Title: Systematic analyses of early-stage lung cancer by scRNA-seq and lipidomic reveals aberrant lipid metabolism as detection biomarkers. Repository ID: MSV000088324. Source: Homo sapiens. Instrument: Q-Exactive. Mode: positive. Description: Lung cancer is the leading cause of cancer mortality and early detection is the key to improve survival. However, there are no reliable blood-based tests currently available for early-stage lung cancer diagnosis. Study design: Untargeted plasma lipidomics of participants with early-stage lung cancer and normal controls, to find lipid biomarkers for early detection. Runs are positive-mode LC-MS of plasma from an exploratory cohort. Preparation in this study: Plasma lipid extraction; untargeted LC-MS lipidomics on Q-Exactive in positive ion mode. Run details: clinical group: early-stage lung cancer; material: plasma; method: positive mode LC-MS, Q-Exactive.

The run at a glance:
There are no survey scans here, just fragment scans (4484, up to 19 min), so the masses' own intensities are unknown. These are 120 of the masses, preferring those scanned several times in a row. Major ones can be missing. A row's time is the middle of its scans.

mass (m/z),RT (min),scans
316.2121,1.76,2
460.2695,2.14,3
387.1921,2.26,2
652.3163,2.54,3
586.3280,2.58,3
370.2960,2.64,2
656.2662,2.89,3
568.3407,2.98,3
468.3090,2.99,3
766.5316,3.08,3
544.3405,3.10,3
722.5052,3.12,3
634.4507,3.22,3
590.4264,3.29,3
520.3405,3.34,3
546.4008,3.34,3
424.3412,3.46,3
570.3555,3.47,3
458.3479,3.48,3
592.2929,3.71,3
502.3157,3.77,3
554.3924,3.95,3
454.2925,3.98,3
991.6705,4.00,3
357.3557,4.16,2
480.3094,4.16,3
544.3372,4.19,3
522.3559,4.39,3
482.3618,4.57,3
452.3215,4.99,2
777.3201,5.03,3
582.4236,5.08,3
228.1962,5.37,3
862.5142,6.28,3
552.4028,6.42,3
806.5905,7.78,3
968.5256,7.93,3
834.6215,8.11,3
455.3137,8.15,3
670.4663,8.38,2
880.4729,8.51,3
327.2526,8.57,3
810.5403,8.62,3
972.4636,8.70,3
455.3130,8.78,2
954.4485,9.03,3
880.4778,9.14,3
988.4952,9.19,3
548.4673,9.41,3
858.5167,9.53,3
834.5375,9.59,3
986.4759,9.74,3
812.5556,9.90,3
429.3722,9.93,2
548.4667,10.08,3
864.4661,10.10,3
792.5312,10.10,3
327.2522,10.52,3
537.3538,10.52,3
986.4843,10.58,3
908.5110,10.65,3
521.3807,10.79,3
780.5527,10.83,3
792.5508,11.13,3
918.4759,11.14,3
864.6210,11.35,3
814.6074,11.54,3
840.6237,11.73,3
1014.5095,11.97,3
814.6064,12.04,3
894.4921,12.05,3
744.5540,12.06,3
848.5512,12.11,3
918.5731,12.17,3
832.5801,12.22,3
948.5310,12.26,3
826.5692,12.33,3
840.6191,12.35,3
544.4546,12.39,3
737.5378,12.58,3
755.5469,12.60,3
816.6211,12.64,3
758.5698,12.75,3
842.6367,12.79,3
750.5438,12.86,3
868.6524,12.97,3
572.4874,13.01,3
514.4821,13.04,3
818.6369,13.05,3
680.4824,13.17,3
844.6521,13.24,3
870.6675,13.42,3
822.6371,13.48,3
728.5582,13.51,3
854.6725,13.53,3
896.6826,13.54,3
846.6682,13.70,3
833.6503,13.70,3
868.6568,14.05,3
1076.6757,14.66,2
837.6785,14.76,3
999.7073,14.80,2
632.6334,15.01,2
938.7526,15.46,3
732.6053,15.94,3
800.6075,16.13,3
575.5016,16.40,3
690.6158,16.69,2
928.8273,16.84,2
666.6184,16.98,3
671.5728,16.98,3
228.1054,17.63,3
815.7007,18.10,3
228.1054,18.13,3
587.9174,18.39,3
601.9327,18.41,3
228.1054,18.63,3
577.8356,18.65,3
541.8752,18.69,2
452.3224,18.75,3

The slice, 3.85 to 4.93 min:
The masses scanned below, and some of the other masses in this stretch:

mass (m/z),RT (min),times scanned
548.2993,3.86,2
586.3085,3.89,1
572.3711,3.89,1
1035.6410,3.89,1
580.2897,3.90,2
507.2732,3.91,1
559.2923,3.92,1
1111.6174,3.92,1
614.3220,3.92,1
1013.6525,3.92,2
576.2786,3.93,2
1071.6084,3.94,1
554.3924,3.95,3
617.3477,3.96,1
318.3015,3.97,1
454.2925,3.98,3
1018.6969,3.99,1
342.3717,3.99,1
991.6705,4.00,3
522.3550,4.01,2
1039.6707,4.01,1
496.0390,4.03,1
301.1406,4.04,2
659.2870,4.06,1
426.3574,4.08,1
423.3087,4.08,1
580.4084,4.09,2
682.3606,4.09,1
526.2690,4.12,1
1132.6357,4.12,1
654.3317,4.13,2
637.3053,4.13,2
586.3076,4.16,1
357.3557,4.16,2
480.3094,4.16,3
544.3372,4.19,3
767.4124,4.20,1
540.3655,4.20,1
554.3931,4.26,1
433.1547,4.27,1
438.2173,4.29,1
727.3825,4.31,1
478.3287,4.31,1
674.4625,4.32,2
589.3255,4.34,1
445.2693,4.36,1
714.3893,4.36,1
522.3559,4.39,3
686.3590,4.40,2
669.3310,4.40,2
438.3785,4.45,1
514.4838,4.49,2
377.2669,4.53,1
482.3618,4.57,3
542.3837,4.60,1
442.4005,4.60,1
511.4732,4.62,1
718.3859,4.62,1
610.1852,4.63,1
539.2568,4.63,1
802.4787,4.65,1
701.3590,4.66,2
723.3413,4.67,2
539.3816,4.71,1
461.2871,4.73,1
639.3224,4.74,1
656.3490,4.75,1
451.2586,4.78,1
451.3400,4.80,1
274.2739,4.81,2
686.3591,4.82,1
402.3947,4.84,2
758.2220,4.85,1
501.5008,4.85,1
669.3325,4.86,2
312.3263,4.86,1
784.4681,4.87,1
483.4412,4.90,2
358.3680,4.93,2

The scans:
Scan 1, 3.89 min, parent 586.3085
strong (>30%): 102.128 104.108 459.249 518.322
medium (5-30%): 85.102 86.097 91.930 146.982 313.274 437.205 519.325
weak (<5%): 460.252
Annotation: Fragments with one fitting formula: 104.108 C5H14NO+, 102.128 C6H16N+, 86.097 C5H12N+, 85.102 C6H13+. No formula scored well. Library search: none.

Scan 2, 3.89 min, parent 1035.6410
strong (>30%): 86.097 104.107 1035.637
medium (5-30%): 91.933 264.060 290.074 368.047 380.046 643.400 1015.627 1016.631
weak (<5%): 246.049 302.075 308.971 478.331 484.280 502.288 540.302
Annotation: Fragments with one fitting formula: 104.107 C5H14NO+, 86.097 C5H12N+. No formula scored well. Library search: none.

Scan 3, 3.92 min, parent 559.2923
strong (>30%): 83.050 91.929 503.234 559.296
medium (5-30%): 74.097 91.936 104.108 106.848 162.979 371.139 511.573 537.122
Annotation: Precursor loses C4H8 to 503.234. Fragments with one fitting formula: 104.108 C5H14NO+, 74.097 C4H12N+. No formula scored well. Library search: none.

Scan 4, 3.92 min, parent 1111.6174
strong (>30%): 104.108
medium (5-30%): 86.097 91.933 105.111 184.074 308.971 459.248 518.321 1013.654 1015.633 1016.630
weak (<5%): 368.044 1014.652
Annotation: Fragments with one fitting formula: 104.108 C5H14NO+, 86.097 C5H12N+. No formula scored well. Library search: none.

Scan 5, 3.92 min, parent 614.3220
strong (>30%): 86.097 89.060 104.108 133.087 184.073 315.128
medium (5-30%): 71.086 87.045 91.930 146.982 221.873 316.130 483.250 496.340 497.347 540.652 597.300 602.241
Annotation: Precursor loses NH3 to 597.300. Fragments with one fitting formula: 104.108 C5H14NO+, 89.060 C4H9O2+, 87.045 C4H7O2+, 86.097 C5H12N+, 71.086 C5H11+. No formula scored well. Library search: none.

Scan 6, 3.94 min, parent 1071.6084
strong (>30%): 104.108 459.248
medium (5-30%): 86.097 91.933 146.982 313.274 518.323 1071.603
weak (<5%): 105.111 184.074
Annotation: Fragments with one fitting formula: 104.108 C5H14NO+, 86.097 C5H12N+. No formula scored well. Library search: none.

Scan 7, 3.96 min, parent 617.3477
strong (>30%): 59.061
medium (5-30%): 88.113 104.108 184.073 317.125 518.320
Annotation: Fragments with one fitting formula: 104.108 C5H14NO+, 88.113 C5H14N+, 59.061 C2H7N2+. No formula scored well. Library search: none.

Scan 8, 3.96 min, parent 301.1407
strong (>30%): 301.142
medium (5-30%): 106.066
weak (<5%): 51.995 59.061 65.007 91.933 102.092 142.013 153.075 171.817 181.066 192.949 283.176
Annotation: Fragments with one fitting formula: 142.013 C5H4NO4+, 106.066 C7H8N+, 59.061 C2H7N2+. No formula scored well. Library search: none.

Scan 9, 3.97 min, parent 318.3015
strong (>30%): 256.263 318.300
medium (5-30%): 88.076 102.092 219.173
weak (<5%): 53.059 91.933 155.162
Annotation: Composition C18H40NO3+; not identified further.
Annotated peaks: 88.076 C4H10NO+; 102.092 C5H12NO+; 256.263 C16H34NO+; 318.300 C18H40NO3+ precursor

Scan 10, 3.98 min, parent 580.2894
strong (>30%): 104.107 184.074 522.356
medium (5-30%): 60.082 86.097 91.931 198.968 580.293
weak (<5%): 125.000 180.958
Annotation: Fragments with one fitting formula: 104.107 C5H14NO+, 86.097 C5H12N+, 60.082 C3H10N+. No formula scored well. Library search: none.

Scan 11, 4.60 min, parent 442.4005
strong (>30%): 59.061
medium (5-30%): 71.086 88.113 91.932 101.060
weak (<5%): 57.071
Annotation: Formula candidates: C25H52N3O3+, score 0.65. Top candidate: [M+H]+ of C25H51N3O3. If C25H52N3O3+: fragments: 101.060 C5H9O2+, 88.113 C5H14N+, 71.086 C5H11+, 59.061 C2H7N2+, 57.071 C4H9+. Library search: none.

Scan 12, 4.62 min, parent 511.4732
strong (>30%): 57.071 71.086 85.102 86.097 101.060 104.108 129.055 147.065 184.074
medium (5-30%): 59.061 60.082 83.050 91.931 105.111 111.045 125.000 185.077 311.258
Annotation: Fragments with one fitting formula: 104.108 C5H14NO+, 86.097 C5H12N+, 85.102 C6H13+, 71.086 C5H11+, 60.082 C3H10N+, 59.061 C2H7N2+, 57.071 C4H9+. No formula scored well. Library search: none.

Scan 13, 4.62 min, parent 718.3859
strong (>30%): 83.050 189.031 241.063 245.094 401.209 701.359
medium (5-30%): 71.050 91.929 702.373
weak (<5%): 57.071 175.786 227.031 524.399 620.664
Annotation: Ion C35H62NO10P2+, likely [M+NH4]+ of C35H58O10P2; structure open.
Annotated peaks: 57.071 C4H9+; 71.050 C4H7O+; 83.050 C5H7O+; 189.031 C7H10O4P+; 227.031 C6H12O7P+; 241.063 C11H14O4P+; 245.094 C11H18O4P+; 401.209 C20H34O6P+; 701.359 C35H59O10P2+
Chance of each structure for C35H58O10P2 [M+NH4]+: COP(=O)(OCC(CO)(CO)COP(=O)(OC)Oc1ccc(C(C)(C)C)cc1C(C)(C)C)Oc1ccc(C(C)(C)C)cc1C(C)(C)C (in silico) (13%); none of these (87%)

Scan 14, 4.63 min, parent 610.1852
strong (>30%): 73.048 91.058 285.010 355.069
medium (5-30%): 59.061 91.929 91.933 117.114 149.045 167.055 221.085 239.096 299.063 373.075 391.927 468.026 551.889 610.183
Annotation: Likely siloxane background ion.

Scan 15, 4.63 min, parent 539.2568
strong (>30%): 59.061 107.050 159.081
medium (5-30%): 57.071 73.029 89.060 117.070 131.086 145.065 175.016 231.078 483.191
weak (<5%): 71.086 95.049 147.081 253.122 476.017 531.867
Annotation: Fragments with one fitting formula: 117.070 C9H9+, 89.060 C4H9O2+, 73.029 C3H5O2+, 59.061 C2H7N2+, 57.071 C4H9+. No formula scored well. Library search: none.

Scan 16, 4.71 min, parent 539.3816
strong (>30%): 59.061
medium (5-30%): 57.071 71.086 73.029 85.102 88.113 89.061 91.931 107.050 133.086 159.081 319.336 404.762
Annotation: Tentatively the lipid LPC 18:1 (C26H52NO7P, [M+NH4]+). Another ion of the same compound would help confirm this.
Annotated peaks: 57.071 C4H9+; 59.061 C2H7N2+; 71.086 C5H11+; 73.029 C3H5O2+; 85.102 C6H13+; 88.113 C5H14N+; 107.050 C7H7O+; 159.081 C11H11O+; 319.336 C23H43+

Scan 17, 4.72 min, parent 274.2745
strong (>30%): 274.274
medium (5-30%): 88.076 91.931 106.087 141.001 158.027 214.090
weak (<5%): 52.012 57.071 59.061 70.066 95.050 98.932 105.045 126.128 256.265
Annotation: Composition C16H36NO2+; not identified further.

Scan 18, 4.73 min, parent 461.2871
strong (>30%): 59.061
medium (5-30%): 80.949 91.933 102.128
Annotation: Fragments with one fitting formula: 102.128 C6H16N+, 59.061 C2H7N2+. No formula scored well. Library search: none.

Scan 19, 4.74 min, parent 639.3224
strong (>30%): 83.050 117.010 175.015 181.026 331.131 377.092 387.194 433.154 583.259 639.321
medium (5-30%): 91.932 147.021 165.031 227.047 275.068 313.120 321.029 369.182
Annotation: Precursor loses C4H8 to 583.259. No formula scored well. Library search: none.

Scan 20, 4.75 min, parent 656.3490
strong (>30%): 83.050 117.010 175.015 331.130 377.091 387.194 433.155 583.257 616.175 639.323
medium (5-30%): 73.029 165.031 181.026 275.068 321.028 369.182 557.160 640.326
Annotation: Precursor loses NH3 to 639.323. Fragments with one fitting formula: 73.029 C3H5O2+. Formula candidates: C42H46N3O4+, score 0.15. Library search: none.

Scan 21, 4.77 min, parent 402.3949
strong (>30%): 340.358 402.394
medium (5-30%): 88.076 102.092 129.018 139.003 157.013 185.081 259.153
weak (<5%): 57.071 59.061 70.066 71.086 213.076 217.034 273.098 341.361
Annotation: Fragments with one fitting formula: 88.076 C4H10NO+, 70.066 C4H8N+, 57.071 C4H9+. No formula scored well. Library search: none.

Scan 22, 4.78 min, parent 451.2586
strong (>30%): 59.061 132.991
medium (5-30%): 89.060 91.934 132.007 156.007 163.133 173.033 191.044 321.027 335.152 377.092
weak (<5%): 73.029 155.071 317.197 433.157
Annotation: Fragments with one fitting formula: 163.133 C8H19O3+, 89.060 C4H9O2+, 59.061 C2H7N2+. No formula scored well. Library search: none.

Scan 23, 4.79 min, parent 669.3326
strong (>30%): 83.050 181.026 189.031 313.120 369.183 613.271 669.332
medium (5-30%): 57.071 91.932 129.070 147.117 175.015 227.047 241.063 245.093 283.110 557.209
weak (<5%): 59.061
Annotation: Ion C34H55O9P2+, likely [M+H]+ of C34H54O9P2; structure open.
Annotated peaks: 57.071 C4H9+; 83.050 C5H7O+; 129.070 C10H9+; 147.117 C11H15+; 175.015 C6H8O4P+; 181.026 C5H10O5P+; 189.031 C7H10O4P+; 227.047 C10H12O4P+; 241.063 C11H14O4P+; 245.093 C11H18O4P+; 283.110 C14H20O4P+; 313.120 C15H22O5P+; 369.183 C19H30O5P+; 557.209 C26H39O9P2+; 613.271 C30H47O9P2+; 669.332 C34H55O9P2+ precursor
Chance of each structure for C34H54O9P2 [M+H]+: COP(=O)(OCC1(CO)COP(=O)(Oc2ccc(C(C)(C)C)cc2C(C)(C)C)OC1)Oc1ccc(C(C)(C)C)cc1C(C)(C)C (in silico) (19%); none of these (81%)

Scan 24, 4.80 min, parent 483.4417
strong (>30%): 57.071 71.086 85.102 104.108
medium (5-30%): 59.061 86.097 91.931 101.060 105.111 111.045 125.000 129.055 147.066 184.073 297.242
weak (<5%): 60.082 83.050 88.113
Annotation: Fragments with one fitting formula: 104.108 C5H14NO+, 86.097 C5H12N+, 85.102 C6H13+, 71.086 C5H11+, 59.061 C2H7N2+, 57.071 C4H9+. No formula scored well. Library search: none.

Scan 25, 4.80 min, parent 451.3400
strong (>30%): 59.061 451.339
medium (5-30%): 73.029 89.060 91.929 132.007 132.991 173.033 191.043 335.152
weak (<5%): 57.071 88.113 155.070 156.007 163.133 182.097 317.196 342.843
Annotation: Fragments with one fitting formula: 163.133 C8H19O3+, 89.060 C4H9O2+, 88.113 C5H14N+, 73.029 C3H5O2+, 59.061 C2H7N2+, 57.071 C4H9+. No formula scored well. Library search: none.

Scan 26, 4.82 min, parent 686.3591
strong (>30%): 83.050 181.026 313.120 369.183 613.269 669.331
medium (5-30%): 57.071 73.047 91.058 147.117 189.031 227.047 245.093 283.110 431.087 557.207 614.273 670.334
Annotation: Appears at about the same time as scan 23, and together they fit one molecule, C34H54O9P2, as [M+H]+ there and [M+NH4]+ here. So this ion is probably C34H58NO9P2+.
Annotated peaks: 57.071 C4H9+; 83.050 C5H7O+; 147.117 C11H15+; 181.026 C5H10O5P+; 189.031 C7H10O4P+; 227.047 C10H12O4P+; 245.093 C11H18O4P+; 283.110 C14H20O4P+; 313.120 C15H22O5P+; 369.183 C19H30O5P+; 557.207 C26H39O9P2+; 613.269 C30H47O9P2+; 669.331 C34H55O9P2+

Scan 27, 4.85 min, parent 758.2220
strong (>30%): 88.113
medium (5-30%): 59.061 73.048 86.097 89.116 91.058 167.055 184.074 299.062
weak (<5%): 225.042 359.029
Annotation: Likely siloxane background ion. This scan alone may not settle the call.

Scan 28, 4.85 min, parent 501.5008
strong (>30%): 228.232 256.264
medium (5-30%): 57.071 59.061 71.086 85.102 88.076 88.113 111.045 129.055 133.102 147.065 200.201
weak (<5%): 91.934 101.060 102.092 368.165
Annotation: Fragments with one fitting formula: 133.102 C10H13+, 88.113 C5H14N+, 88.076 C4H10NO+, 85.102 C6H13+, 71.086 C5H11+, 59.061 C2H7N2+, 57.071 C4H9+. Formula candidates: C30H65N2O3+, score 0.12. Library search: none.

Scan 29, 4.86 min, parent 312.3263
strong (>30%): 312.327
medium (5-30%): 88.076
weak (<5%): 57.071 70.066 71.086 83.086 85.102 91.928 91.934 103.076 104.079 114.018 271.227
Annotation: [M+H]+ of C20H41NO; a weak lead is 4-hexadecylmorpholine, CCCCCCCCCCCCCCCCN1CCOCC1 or something close to it.
Annotated peaks: 57.071 C4H9+; 70.066 C4H8N+; 71.086 C5H11+; 83.086 C6H11+; 85.102 C6H13+; 88.076 C4H10NO+; 312.327 C20H42NO+ precursor

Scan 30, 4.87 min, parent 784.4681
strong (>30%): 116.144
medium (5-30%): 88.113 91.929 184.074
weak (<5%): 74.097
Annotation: Fragments with one fitting formula: 116.144 C7H18N+, 88.113 C5H14N+. No formula scored well. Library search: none.

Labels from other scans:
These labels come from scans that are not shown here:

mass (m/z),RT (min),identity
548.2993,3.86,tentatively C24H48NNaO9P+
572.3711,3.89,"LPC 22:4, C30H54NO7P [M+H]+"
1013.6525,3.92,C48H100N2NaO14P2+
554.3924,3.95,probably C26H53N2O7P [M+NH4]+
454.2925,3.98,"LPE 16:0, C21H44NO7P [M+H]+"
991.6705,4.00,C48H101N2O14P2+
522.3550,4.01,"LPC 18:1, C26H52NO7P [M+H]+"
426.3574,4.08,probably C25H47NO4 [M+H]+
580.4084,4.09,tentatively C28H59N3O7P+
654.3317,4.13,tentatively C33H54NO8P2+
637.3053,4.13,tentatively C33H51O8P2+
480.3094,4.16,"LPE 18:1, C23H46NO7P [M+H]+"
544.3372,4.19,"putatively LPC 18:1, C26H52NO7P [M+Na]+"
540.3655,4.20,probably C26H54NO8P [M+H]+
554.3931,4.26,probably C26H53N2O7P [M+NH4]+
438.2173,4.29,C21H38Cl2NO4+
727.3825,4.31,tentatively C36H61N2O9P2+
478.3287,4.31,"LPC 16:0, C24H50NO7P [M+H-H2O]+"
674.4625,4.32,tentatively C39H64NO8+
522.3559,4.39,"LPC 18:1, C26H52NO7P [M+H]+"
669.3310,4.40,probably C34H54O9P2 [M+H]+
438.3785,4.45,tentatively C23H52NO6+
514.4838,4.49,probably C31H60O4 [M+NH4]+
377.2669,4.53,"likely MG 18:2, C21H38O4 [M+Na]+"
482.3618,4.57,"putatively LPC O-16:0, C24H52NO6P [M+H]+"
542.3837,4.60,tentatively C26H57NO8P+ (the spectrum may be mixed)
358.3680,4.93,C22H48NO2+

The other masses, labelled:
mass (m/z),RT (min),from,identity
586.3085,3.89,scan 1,not assigned
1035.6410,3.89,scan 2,not assigned
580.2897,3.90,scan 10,not assigned
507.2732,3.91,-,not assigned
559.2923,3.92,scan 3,not assigned
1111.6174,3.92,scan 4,not assigned
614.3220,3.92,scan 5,not assigned
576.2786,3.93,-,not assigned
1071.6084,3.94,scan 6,not assigned
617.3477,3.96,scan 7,not assigned
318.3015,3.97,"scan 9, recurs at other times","C18H40NO3+ (perhaps background, or a peak's tail)"
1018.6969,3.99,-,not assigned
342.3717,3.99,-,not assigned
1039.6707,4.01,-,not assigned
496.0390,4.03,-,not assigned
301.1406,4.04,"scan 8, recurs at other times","not assigned (perhaps background, or a peak's tail)"
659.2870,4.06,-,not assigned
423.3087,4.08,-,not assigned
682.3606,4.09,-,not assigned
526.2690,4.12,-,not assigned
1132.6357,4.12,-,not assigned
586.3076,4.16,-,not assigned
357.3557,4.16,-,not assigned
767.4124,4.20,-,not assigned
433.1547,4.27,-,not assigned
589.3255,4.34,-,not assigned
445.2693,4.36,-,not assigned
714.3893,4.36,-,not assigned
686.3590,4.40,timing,probably [M+NH4]+ of the molecule that gives 669.3310 (C34H54O9P2)
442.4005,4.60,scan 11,not assigned
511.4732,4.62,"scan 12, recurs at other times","not assigned (perhaps background, or a peak's tail)"
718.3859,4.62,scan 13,probably C35H58O10P2 [M+NH4]+
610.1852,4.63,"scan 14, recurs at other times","probably a siloxane background ion (perhaps background, or a peak's tail)"
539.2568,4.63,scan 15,not assigned
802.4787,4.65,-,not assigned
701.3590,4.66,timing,probably [M+H]+ of the molecule that gives 718.3859 (C35H58O10P2)
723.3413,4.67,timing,probably [M+Na]+ of the molecule that gives 718.3859 (C35H58O10P2)
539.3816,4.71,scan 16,"tentatively LPC 18:1, C26H52NO7P [M+NH4]+"
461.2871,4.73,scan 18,not assigned
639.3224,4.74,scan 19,not assigned
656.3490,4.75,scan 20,not assigned
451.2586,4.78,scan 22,not assigned
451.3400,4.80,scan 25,not assigned
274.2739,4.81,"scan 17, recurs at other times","probably C16H36NO2+ (perhaps background, or a peak's tail)"
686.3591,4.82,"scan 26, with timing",probably [M+NH4]+ of the molecule that gives 669.3325 (C34H54O9P2)
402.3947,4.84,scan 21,not assigned
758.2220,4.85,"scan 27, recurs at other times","probably a siloxane background ion (perhaps background, or a peak's tail)"
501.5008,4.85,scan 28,not assigned
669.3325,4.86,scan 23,probably C34H54O9P2 [M+H]+
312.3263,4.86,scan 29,"tentatively 4-hexadecylmorpholine or an isomer, C20H41NO [M+H]+, usually a lab contaminant"
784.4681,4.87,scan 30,not assigned
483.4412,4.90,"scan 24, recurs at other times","not assigned (perhaps background, or a peak's tail)"

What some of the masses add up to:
- At 4.40 min, 2 masses probably come from one molecule, C34H54O9P2: 669.3310 [M+H]+ and 686.3590 [M+NH4]+.
- At 4.62 min, 3 masses probably come from one molecule, C35H58O10P2: 718.3859 [M+NH4]+, 701.3590 [M+H]+ and 723.3413 [M+Na]+.
- At 4.86 min, 2 masses probably come from one molecule, C34H54O9P2: 669.3325 [M+H]+ and 686.3591 [M+NH4]+.